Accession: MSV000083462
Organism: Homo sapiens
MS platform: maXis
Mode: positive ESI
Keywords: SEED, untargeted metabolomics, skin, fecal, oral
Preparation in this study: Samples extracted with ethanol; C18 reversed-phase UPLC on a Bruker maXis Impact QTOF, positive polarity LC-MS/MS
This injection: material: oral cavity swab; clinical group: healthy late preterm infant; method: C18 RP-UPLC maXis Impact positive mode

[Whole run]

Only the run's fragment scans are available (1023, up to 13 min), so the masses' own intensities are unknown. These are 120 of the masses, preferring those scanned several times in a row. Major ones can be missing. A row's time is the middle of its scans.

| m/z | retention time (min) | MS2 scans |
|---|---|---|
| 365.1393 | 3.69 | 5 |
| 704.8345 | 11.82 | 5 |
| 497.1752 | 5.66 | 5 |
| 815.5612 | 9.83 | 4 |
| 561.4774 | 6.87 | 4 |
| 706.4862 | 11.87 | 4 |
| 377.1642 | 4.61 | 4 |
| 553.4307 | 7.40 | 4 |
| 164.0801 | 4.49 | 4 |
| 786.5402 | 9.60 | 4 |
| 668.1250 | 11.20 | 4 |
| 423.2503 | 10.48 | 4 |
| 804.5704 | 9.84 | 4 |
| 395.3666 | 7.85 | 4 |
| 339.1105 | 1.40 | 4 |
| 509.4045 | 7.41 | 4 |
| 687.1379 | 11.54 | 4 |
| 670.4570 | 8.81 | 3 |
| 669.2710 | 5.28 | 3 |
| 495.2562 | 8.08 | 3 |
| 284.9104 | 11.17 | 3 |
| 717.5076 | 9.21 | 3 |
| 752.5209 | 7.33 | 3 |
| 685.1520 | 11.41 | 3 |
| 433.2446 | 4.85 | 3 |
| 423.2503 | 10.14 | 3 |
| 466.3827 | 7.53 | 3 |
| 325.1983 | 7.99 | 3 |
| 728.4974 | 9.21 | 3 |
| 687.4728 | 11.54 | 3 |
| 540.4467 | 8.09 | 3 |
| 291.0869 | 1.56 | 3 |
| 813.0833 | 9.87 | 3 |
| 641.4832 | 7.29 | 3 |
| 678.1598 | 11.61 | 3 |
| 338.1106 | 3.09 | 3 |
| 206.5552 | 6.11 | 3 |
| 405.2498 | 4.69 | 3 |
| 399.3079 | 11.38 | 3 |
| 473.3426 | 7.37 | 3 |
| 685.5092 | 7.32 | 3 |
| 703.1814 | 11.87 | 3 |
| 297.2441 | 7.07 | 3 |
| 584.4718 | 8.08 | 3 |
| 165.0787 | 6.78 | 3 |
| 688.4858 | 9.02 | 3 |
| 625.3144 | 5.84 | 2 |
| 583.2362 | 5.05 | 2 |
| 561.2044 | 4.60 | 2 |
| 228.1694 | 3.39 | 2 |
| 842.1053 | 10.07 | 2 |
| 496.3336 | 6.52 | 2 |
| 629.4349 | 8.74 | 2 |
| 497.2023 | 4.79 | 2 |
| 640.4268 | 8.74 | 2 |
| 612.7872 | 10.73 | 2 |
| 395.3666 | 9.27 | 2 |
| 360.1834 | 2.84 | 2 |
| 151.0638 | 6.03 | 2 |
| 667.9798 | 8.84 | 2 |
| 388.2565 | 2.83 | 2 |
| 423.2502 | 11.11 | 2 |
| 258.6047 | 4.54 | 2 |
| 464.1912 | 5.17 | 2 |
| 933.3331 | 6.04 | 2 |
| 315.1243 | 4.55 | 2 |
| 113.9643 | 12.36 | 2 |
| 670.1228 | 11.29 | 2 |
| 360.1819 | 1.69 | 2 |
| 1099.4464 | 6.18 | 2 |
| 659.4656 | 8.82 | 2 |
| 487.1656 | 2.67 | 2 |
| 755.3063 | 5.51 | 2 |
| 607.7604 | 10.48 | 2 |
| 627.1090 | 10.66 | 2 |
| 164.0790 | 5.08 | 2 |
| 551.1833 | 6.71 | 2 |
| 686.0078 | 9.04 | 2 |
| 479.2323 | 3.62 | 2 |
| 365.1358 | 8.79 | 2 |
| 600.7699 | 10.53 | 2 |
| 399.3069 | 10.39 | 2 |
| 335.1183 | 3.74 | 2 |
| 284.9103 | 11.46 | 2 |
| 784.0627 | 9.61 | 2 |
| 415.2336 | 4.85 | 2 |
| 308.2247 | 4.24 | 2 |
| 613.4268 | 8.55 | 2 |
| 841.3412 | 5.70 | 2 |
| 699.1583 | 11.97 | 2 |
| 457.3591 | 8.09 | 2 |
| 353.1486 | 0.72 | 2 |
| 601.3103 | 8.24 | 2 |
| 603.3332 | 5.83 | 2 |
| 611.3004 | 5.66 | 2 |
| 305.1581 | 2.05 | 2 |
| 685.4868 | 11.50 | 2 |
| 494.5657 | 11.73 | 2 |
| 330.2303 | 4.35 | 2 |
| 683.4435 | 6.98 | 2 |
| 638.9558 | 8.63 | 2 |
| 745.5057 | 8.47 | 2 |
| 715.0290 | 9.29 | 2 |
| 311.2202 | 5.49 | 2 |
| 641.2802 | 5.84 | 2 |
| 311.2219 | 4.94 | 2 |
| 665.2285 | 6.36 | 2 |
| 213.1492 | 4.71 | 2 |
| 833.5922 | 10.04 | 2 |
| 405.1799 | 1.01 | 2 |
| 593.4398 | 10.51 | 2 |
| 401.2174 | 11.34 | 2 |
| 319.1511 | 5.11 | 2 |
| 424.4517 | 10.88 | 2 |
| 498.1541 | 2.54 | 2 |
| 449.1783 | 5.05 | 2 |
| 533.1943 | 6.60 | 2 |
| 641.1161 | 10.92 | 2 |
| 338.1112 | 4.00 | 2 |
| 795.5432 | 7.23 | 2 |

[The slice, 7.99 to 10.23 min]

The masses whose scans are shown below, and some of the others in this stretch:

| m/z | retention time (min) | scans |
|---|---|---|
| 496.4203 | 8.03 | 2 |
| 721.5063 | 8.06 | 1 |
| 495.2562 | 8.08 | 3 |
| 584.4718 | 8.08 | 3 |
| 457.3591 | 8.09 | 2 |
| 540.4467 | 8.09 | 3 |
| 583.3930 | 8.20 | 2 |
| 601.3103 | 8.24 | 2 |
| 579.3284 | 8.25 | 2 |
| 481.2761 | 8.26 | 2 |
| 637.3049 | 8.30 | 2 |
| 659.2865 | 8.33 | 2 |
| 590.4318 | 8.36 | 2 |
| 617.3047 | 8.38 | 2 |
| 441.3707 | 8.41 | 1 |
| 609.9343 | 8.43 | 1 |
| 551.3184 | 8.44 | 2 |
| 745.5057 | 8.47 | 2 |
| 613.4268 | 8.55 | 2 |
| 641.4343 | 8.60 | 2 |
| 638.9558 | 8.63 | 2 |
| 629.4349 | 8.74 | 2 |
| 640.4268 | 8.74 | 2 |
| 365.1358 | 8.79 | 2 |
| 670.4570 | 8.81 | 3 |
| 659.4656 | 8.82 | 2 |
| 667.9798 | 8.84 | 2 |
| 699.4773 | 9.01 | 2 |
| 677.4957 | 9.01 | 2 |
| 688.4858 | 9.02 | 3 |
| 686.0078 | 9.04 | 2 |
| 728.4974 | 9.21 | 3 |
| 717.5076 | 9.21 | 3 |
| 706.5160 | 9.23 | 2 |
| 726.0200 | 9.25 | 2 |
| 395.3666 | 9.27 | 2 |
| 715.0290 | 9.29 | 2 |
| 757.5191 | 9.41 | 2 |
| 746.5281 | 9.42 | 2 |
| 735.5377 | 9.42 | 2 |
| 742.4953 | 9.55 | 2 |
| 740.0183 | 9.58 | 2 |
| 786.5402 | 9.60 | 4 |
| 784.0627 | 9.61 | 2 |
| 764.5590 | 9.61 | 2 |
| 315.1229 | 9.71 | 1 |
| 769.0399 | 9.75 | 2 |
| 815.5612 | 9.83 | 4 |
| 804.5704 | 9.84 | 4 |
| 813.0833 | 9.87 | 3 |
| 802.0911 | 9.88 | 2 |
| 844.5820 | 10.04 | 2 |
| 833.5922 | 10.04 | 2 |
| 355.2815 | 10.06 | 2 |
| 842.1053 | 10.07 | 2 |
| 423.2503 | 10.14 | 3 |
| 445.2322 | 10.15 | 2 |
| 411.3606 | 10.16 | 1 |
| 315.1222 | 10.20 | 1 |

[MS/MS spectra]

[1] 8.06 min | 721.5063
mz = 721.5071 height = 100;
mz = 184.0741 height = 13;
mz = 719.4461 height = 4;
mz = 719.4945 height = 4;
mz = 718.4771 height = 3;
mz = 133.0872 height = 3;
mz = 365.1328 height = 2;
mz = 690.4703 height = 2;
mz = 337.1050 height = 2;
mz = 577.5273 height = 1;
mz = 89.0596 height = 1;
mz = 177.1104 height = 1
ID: Losses from the precursor: CH5N to 690.4703. By mass alone: 89.0596 C4H9O2+. Formula: undetermined. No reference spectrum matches.

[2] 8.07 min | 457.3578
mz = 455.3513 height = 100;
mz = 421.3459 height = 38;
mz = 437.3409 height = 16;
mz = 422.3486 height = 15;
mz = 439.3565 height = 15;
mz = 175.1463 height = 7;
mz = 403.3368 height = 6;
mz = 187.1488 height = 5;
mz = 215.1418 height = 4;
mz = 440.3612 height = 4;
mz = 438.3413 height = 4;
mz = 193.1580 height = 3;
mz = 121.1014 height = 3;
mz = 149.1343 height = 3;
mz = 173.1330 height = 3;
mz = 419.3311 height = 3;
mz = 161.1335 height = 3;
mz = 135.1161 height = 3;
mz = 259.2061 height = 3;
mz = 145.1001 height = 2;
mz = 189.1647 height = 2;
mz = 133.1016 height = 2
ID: Best ion formula, uncertain: C30H47O3+. What was isolated is the M+2 isotope of that ion. (p = 0.77)

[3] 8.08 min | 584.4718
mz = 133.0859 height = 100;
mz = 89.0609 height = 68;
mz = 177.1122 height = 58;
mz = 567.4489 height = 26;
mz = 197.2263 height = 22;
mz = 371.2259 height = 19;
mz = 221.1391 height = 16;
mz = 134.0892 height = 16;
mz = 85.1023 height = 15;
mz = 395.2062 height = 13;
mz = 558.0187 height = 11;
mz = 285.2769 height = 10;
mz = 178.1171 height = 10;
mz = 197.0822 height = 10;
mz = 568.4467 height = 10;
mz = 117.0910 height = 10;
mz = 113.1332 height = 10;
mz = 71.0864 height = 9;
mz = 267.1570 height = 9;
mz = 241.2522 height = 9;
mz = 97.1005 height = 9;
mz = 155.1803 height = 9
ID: Tentatively CCCCCCCCCCCCCCOCCOCCOCCOCCOCCOCCOCCOCCO or a related isomer (C30H62O9, [M+NH4]+). (p = 0.59). Class: Organooxygen compounds.
Peaks:
71.0864 C5H11+
85.1023 C6H13+
89.0609 C4H9O2+
97.1005 C7H13+
113.1332 C8H17+
117.0910 C6H13O2+
133.0859 C6H13O3+
155.1803 C11H23+
177.1122 C8H17O4+
197.0822 C10H13O4+
197.2263 C14H29+
221.1391 C10H21O5+
241.2522 C16H33O+
285.2769 C18H37O2+
371.2259 C16H35O9+
567.4489 C30H63O9+ loss of NH3
568.4467 C29H62NO9+ loss of CH4

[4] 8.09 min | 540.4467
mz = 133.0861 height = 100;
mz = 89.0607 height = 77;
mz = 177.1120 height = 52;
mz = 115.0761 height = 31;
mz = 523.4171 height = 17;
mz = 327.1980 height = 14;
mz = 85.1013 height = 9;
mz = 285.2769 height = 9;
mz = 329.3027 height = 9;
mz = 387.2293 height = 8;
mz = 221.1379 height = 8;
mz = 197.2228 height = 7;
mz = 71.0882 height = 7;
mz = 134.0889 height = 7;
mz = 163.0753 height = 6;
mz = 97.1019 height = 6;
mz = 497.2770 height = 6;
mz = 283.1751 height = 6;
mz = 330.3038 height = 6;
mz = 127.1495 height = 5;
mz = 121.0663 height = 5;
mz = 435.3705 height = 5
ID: Tentatively CCCCCCCCCCCCCCOCCOCCOCCOCCOCCOCCOCCO or a related isomer (C28H58O8, [M+NH4]+). (p = 0.53). Class: Organooxygen compounds. A better scan would help confirm this.
Peaks:
85.1013 C6H13+
97.1019 C7H13+
115.0761 C6H11O2+
121.0663 C8H9O+
127.1495 C9H19+
163.0753 C10H11O2+
283.1751 C12H27O7+
285.2769 C18H37O2+
435.3705 C24H51O6+
523.4171 C28H59O8+ loss of NH3

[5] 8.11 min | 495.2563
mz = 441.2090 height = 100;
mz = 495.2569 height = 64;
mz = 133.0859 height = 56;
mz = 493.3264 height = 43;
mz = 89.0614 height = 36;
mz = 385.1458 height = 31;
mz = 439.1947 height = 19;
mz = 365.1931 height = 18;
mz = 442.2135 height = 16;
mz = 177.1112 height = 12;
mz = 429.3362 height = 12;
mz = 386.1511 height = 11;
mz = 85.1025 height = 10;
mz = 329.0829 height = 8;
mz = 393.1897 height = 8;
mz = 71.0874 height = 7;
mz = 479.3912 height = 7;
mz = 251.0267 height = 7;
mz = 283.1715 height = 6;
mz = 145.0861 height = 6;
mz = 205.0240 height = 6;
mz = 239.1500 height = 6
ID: Losses from the precursor: C4H8 to 439.1947. By mass alone: 89.0614 C4H9O2+, 85.1025 C6H13+, 71.0874 C5H11+. Commonly read as 89.0614 (polyethylene glycol unit), though other structures fit. Formula: undetermined. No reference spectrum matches.

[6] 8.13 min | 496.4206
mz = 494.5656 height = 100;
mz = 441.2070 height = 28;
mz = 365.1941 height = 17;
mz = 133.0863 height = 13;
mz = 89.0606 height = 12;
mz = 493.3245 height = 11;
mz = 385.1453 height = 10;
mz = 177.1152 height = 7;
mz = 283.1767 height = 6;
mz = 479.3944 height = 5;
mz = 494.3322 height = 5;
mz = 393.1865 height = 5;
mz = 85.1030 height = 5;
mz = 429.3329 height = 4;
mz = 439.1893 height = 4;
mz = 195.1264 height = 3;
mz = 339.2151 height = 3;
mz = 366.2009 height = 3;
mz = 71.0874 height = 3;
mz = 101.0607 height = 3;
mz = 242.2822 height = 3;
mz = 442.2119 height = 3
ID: Best ion formula, uncertain: C26H58NO7+. Some main peaks are unassigned, so the spectrum may be mixed.

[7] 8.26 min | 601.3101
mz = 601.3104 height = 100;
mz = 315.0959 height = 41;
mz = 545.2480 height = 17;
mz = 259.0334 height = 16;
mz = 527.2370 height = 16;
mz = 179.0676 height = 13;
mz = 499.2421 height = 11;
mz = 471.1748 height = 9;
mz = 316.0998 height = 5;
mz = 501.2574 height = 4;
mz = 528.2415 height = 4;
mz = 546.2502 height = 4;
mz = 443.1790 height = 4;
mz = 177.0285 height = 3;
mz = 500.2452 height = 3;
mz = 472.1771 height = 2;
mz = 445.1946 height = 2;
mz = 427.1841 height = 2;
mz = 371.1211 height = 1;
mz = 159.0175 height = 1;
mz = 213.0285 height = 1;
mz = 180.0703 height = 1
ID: Likely formula C28H51O10P ([M+Na]+, ion C28H51NaO10P+).

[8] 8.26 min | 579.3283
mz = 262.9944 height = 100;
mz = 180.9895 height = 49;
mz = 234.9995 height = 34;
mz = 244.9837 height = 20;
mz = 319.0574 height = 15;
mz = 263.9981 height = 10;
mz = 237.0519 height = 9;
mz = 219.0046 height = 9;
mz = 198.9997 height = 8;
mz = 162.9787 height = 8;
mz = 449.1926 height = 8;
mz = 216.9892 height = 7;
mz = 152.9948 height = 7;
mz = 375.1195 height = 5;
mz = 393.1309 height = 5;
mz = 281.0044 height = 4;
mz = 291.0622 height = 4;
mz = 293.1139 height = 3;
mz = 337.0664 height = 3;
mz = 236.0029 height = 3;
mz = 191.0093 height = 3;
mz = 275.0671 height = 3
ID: Appears at about the same time as scan 7, and the two masses fit one molecule, C28H51O10P, as [M+Na]+ there and [M+H]+ here. That would make the ion C28H52O10P+.
Peaks:
152.9948 C3H6O5P+
162.9787 C4H4O5P+
180.9895 C4H6O6P+
198.9997 C4H8O7P+
216.9892 C7H6O6P+
219.0046 C7H8O6P+
234.9995 C7H8O7P+
237.0519 C8H14O6P+
244.9837 C8H6O7P+
262.9944 C8H8O8P+
393.1309 C16H26O9P+
449.1926 C20H34O9P+

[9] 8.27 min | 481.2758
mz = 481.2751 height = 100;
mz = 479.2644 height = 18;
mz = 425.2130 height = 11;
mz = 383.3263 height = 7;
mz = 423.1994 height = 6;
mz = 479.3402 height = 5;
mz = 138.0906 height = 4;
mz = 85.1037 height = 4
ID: The ion is C24H42NaO8+. Another ion of the same compound would help confirm this.

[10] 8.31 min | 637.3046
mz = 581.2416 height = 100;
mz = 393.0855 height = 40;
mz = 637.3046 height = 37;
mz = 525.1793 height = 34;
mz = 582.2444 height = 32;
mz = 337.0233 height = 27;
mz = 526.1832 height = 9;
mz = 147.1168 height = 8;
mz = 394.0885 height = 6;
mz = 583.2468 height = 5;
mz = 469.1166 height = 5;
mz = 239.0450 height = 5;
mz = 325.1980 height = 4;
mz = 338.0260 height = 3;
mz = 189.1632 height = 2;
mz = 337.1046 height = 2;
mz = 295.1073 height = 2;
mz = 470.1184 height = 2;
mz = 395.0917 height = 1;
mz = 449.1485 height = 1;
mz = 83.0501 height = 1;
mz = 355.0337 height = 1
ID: Best ion formula, uncertain: C33H51O8P2+. (p = 0.58).
Peaks:
147.1168 C11H15+
239.0450 C4H17O7P2+
393.0855 C15H23O8P2+
469.1166 C21H27O8P2+
525.1793 C25H35O8P2+
581.2416 C29H43O8P2+ loss of C4H8
637.3046 C33H51O8P2+ precursor

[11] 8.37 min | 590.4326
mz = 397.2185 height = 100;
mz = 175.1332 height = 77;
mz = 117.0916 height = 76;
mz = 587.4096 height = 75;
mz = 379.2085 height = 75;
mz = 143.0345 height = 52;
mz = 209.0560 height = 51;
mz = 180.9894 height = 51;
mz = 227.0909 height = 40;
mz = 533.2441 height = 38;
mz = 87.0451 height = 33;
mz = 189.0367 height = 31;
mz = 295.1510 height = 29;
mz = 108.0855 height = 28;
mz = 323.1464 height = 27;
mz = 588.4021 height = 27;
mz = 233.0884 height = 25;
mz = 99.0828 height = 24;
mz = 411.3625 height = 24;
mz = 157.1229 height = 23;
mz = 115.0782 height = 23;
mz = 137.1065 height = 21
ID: By mass alone: 87.0451 C4H7O2+. Formula: undetermined. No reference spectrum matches.

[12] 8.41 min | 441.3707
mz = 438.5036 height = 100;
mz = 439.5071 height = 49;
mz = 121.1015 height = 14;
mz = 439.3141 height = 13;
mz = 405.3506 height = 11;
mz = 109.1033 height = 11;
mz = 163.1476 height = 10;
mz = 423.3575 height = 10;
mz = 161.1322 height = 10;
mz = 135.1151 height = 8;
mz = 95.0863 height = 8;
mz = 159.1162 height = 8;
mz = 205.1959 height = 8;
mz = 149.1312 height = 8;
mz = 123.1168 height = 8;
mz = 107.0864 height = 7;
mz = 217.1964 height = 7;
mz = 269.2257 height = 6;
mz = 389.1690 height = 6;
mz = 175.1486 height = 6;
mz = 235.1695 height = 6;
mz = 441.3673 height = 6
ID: The ion is C30H49O2+. A better scan would help confirm this. Some main peaks are unassigned, so the spectrum may be mixed.

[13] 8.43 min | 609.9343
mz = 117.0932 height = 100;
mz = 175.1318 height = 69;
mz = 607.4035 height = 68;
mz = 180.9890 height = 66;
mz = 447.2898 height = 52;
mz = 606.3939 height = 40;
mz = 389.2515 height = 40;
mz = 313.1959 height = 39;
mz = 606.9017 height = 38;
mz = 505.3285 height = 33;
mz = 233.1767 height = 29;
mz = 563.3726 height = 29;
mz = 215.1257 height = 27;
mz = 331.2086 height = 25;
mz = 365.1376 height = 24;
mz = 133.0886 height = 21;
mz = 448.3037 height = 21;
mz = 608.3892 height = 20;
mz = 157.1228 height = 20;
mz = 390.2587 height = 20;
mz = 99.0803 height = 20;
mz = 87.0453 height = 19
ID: By mass alone: 117.0932 C6H13O2+, 87.0453 C4H7O2+. Formula: undetermined. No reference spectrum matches.

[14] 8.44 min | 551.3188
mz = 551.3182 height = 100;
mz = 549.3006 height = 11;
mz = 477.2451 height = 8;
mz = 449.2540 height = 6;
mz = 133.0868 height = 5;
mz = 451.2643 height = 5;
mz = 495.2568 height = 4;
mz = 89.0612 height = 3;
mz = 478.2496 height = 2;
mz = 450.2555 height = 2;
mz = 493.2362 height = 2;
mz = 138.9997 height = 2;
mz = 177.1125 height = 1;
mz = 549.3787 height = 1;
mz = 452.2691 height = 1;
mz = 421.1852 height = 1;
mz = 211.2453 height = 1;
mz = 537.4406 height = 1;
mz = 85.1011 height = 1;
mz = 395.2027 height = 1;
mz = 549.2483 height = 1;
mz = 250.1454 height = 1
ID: Best ion formula, uncertain: C28H48NaO9+. Another ion of the same compound would help confirm this. (p = 0.71).
Peaks:
85.1011 C6H13+
89.0612 C4H9O2+
133.0868 C6H13O3+
138.9997 C4H4NaO4+
177.1125 C8H17O4+
211.2453 C15H31+
395.2027 C19H32NaO7+
421.1852 C20H30NaO8+
451.2643 C23H40NaO7+
477.2451 C24H38NaO8+ loss of C4H10O
495.2568 C24H40NaO9+ loss of C4H8
551.3182 C28H48NaO9+ precursor

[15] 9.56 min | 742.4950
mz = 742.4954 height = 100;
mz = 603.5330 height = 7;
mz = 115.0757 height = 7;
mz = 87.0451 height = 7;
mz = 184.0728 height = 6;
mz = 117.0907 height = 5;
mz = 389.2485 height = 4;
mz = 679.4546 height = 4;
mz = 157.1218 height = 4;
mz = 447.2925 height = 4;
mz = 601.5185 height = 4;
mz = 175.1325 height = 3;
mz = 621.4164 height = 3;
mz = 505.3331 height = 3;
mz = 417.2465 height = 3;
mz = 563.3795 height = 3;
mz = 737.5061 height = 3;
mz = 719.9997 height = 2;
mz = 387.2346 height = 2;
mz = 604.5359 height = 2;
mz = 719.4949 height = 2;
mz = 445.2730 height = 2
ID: By mass alone: 87.0451 C4H7O2+. Ranked ion formulas (unconfirmed): C40H72NO9S+, score 0.23; C40H73NO9P+, score 0.08. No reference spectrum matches.

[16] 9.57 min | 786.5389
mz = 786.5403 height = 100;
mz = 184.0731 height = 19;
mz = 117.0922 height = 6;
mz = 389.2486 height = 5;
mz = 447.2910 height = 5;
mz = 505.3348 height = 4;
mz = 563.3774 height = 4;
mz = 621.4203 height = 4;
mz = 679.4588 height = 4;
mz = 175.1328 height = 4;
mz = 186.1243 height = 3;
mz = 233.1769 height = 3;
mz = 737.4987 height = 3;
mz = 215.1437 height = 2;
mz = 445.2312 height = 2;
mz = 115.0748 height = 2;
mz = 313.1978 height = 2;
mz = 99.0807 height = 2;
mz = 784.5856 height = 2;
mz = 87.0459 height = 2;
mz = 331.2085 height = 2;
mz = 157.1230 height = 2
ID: Best ion formula, uncertain: C44H78NNaO7P+. Another ion of the same compound would help confirm this. (p = 0.73).
Peaks:
87.0459 C4H7O2+
99.0807 C6H11O+
115.0748 C6H11O2+
117.0922 C6H13O2+
157.1230 C9H17O2+
175.1328 C9H19O3+
186.1243 C11H17NNa+
233.1769 C12H25O4+
445.2312 C20H39NaO7P+
786.5403 C44H78NNaO7P+ precursor

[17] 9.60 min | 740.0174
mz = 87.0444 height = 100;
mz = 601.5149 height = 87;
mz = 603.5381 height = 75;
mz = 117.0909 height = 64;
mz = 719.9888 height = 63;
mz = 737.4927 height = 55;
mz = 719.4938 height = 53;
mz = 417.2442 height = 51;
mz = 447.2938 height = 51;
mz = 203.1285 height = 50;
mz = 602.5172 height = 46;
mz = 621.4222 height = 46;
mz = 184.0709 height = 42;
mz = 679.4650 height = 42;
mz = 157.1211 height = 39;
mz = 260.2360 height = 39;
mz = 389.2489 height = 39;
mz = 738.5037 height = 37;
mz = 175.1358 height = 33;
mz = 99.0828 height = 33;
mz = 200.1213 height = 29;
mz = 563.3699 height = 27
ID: By mass alone: 99.0828 C6H11O+, 87.0444 C4H7O2+. Formula: undetermined. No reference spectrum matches.

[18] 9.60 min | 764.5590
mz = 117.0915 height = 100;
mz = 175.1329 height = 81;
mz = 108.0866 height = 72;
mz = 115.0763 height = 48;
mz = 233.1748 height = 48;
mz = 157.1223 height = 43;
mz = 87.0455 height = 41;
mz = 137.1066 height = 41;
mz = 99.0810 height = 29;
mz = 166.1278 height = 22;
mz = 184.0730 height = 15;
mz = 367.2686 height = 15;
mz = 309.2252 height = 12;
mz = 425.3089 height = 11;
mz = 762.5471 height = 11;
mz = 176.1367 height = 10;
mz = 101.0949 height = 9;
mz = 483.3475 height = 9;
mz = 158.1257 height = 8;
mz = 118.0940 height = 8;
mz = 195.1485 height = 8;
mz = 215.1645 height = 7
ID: Tentatively the lipid PC O-36:6 (C44H78NO7P, [M+H]+). A better scan would help confirm this. (p = 0.64).
Peaks:
87.0455 C4H7O2+
99.0810 C6H11O+
101.0949 C6H13O+
115.0763 C6H11O2+
117.0915 C6H13O2+
157.1223 C9H17O2+
175.1329 C9H19O3+
184.0730 C5H15NO4P+
215.1645 C12H23O3+
233.1748 C12H25O4+

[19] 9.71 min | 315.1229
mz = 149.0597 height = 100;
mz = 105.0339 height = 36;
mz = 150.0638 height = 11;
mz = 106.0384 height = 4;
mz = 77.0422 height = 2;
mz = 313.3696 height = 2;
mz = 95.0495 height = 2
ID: Likely Diethylene glycol dibenzoate, O=C(OCCOCCOC(=O)c1ccccc1)c1ccccc1 or a close isomer (C18H18O5, [M+H]+). (p = 0.89).
Structure candidates for C18H18O5 [M+H]+, most likely first:
Diethylene glycol dibenzoate, O=C(OCCOCCOC(=O)c1ccccc1)c1ccccc1: 0.42
none of these: 0.58
Peaks:
105.0339 C7H5O+
149.0597 C9H9O2+

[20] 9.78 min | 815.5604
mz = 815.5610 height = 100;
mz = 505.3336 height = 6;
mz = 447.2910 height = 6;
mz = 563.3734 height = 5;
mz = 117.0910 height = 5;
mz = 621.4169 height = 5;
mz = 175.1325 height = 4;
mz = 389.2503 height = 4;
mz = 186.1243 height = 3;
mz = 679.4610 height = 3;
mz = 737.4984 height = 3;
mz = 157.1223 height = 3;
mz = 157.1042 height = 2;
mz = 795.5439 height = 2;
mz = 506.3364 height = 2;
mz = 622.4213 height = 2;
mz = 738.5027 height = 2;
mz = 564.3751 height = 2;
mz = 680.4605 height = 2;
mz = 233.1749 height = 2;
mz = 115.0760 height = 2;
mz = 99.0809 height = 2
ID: Best ion formula, uncertain: C46H81NaO8P+. Another ion of the same compound would help confirm this. (p = 0.57).
Peaks:
99.0809 C6H11O+
115.0760 C6H11O2+
117.0910 C6H13O2+
157.1223 C9H17O2+
175.1325 C9H19O3+
233.1749 C12H25O4+
815.5610 C46H81NaO8P+ precursor

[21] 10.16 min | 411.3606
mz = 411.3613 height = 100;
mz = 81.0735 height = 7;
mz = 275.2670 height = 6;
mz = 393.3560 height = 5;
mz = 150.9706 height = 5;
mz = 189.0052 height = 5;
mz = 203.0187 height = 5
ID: The ion is C29H47O+. A better scan would help confirm this.

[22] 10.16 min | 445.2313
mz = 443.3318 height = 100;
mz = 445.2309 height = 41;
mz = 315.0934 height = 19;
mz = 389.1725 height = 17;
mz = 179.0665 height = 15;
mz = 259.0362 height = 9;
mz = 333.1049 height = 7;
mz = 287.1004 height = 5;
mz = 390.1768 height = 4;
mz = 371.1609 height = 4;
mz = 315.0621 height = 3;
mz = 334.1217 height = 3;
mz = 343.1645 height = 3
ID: The ion is C20H39NaO7P+. Another ion of the same compound would help confirm this. Some main peaks are unassigned, so the spectrum may be mixed.

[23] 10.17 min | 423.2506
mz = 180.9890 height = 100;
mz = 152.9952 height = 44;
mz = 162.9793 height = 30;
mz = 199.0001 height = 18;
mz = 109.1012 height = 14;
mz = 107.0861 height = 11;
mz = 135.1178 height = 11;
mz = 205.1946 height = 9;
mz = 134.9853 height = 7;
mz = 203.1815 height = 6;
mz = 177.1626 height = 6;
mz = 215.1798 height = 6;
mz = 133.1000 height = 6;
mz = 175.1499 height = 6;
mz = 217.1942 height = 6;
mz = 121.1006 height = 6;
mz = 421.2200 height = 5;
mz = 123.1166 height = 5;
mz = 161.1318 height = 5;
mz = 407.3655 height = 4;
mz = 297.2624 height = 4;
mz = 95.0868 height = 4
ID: Tentatively dibutyl 2-dibutoxyphosphorylbutanedioate, CCCCOC(=O)CC(C(=O)OCCCC)P(=O)(OCCCC)OCCCC or a related isomer (C20H39O7P, [M+H]+). (p = 0.51).
Structure candidates for C20H39O7P [M+H]+, most likely first:
dibutyl 2-dibutoxyphosphorylbutanedioate, CCCCOC(=O)CC(C(=O)OCCCC)P(=O)(OCCCC)OCCCC: 0.36
(1,4-dioctoxy-1,4-dioxobutan-2-yl)phosphonic acid, CCCCCCCCOC(=O)CC(C(=O)OCCCCCCCC)P(=O)(O)O: 0.13
none of these: 0.51
Peaks:
107.0861 C8H11+
109.1012 C8H13+
121.1006 C9H13+
123.1166 C9H15+
133.1000 C10H13+
134.9853 C3H4O4P+
135.1178 C10H15+
152.9952 C3H6O5P+
161.1318 C12H17+
162.9793 C4H4O5P+
175.1499 C13H19+
177.1626 C13H21+
180.9890 C4H6O6P+
199.0001 C4H8O7P+
203.1815 C15H23+
205.1946 C15H25+
215.1798 C16H23+
217.1942 C16H25+

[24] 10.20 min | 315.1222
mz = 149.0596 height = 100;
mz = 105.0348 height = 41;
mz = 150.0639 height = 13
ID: Likely Diethylene glycol dibenzoate, O=C(OCCOCCOC(=O)c1ccccc1)c1ccccc1 (C18H18O5, [M+H]+). A better scan would help confirm this. (p = 0.83).
Structure candidates for C18H18O5 [M+H]+, most likely first:
Diethylene glycol dibenzoate, O=C(OCCOCCOC(=O)c1ccccc1)c1ccccc1: 0.83
none of these: 0.17
Peaks:
105.0348 C7H5O+ benzoyl
149.0596 C9H9O2+ (*CCOC(=O)c1ccccc1)

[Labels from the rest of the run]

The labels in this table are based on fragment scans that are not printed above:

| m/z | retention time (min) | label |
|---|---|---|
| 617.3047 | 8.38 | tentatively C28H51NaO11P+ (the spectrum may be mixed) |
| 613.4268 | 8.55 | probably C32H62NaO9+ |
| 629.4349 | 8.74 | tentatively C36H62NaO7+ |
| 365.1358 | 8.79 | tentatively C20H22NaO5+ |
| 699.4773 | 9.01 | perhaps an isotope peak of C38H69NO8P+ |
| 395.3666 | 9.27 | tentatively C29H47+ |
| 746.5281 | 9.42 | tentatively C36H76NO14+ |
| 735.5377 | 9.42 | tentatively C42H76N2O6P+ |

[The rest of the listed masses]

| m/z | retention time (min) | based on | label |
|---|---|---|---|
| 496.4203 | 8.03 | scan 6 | tentatively C26H58NO7+ (the spectrum may be mixed), in a PEG-type series, so probably a contaminant |
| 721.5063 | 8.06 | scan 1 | unlabelled |
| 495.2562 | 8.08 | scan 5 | unlabelled |
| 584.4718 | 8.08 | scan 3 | tentatively CCCCCCCCCCCCCCOCCOCCOCCOCCOCCOCCOCCOCCO or an isomer, C30H62O9 [M+NH4]+, usually a lab contaminant |
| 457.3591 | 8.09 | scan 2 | perhaps an isotope peak of C30H47O3+ |
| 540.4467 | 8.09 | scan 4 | tentatively CCCCCCCCCCCCCCOCCOCCOCCOCCOCCOCCOCCO or an isomer, C28H58O8 [M+NH4]+, usually a lab contaminant |
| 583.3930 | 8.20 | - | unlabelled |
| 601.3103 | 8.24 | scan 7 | probably C28H51O10P [M+Na]+ |
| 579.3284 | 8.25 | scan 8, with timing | probably [M+H]+ of the molecule that gives 601.3103 (C28H51O10P) |
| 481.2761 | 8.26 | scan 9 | probably C24H42NaO8+ |
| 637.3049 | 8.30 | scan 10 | tentatively C33H51O8P2+ |
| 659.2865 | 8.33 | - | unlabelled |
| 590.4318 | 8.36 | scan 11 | unlabelled |
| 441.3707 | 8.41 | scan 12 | probably C30H49O2+ (the spectrum may be mixed) |
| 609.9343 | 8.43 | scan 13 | unlabelled |
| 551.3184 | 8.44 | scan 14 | tentatively C28H48NaO9+ |
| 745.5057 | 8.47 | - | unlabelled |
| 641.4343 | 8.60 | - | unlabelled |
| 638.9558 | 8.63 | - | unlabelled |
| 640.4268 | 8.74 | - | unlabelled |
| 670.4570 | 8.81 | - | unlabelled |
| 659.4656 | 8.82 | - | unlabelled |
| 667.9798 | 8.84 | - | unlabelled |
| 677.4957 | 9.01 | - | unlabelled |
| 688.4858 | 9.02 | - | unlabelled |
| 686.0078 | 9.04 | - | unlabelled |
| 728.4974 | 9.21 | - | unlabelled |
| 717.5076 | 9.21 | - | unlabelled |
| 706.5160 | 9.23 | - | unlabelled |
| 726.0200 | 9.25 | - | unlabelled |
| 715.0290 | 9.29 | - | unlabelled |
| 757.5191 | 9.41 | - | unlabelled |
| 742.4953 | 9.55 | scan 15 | unlabelled |
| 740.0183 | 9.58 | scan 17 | unlabelled |
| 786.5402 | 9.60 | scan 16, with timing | probably [M+Na]+ of the molecule that gives 764.5590 (tentatively PC O-36:6) |
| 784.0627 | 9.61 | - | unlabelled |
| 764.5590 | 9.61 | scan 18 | tentatively PC O-36:6, C44H78NO7P [M+H]+ |
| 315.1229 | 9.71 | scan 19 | likely Diethylene glycol dibenzoate or an isomer, C18H18O5 [M+H]+, usually a lab contaminant |
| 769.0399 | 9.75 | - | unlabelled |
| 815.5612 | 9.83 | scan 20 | tentatively C46H81NaO8P+ |
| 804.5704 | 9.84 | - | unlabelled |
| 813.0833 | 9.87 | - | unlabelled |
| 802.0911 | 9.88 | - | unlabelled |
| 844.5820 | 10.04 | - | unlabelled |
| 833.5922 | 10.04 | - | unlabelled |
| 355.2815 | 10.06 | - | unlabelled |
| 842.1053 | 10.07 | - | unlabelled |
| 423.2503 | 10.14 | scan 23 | tentatively dibutyl 2-dibutoxyphosphorylbutanedioate or an isomer, C20H39O7P [M+H]+, usually a lab contaminant |
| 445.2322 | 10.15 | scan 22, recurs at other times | probably C20H39NaO7P+ (the spectrum may be mixed) (perhaps background, or a peak's tail) |
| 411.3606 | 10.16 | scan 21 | probably C29H47O+ |
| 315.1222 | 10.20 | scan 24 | likely Diethylene glycol dibenzoate, C18H18O5 [M+H]+, usually a lab contaminant |

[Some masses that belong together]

- At 8.24 min, 2 masses probably come from one molecule, C28H51O10P: 601.3103 [M+Na]+ and 579.3284 [M+H]+.
- At 9.61 min, 2 masses probably come from one molecule, tentatively PC O-36:6 (C44H78NO7P): 764.5590 [M+H]+ and 786.5402 [M+Na]+.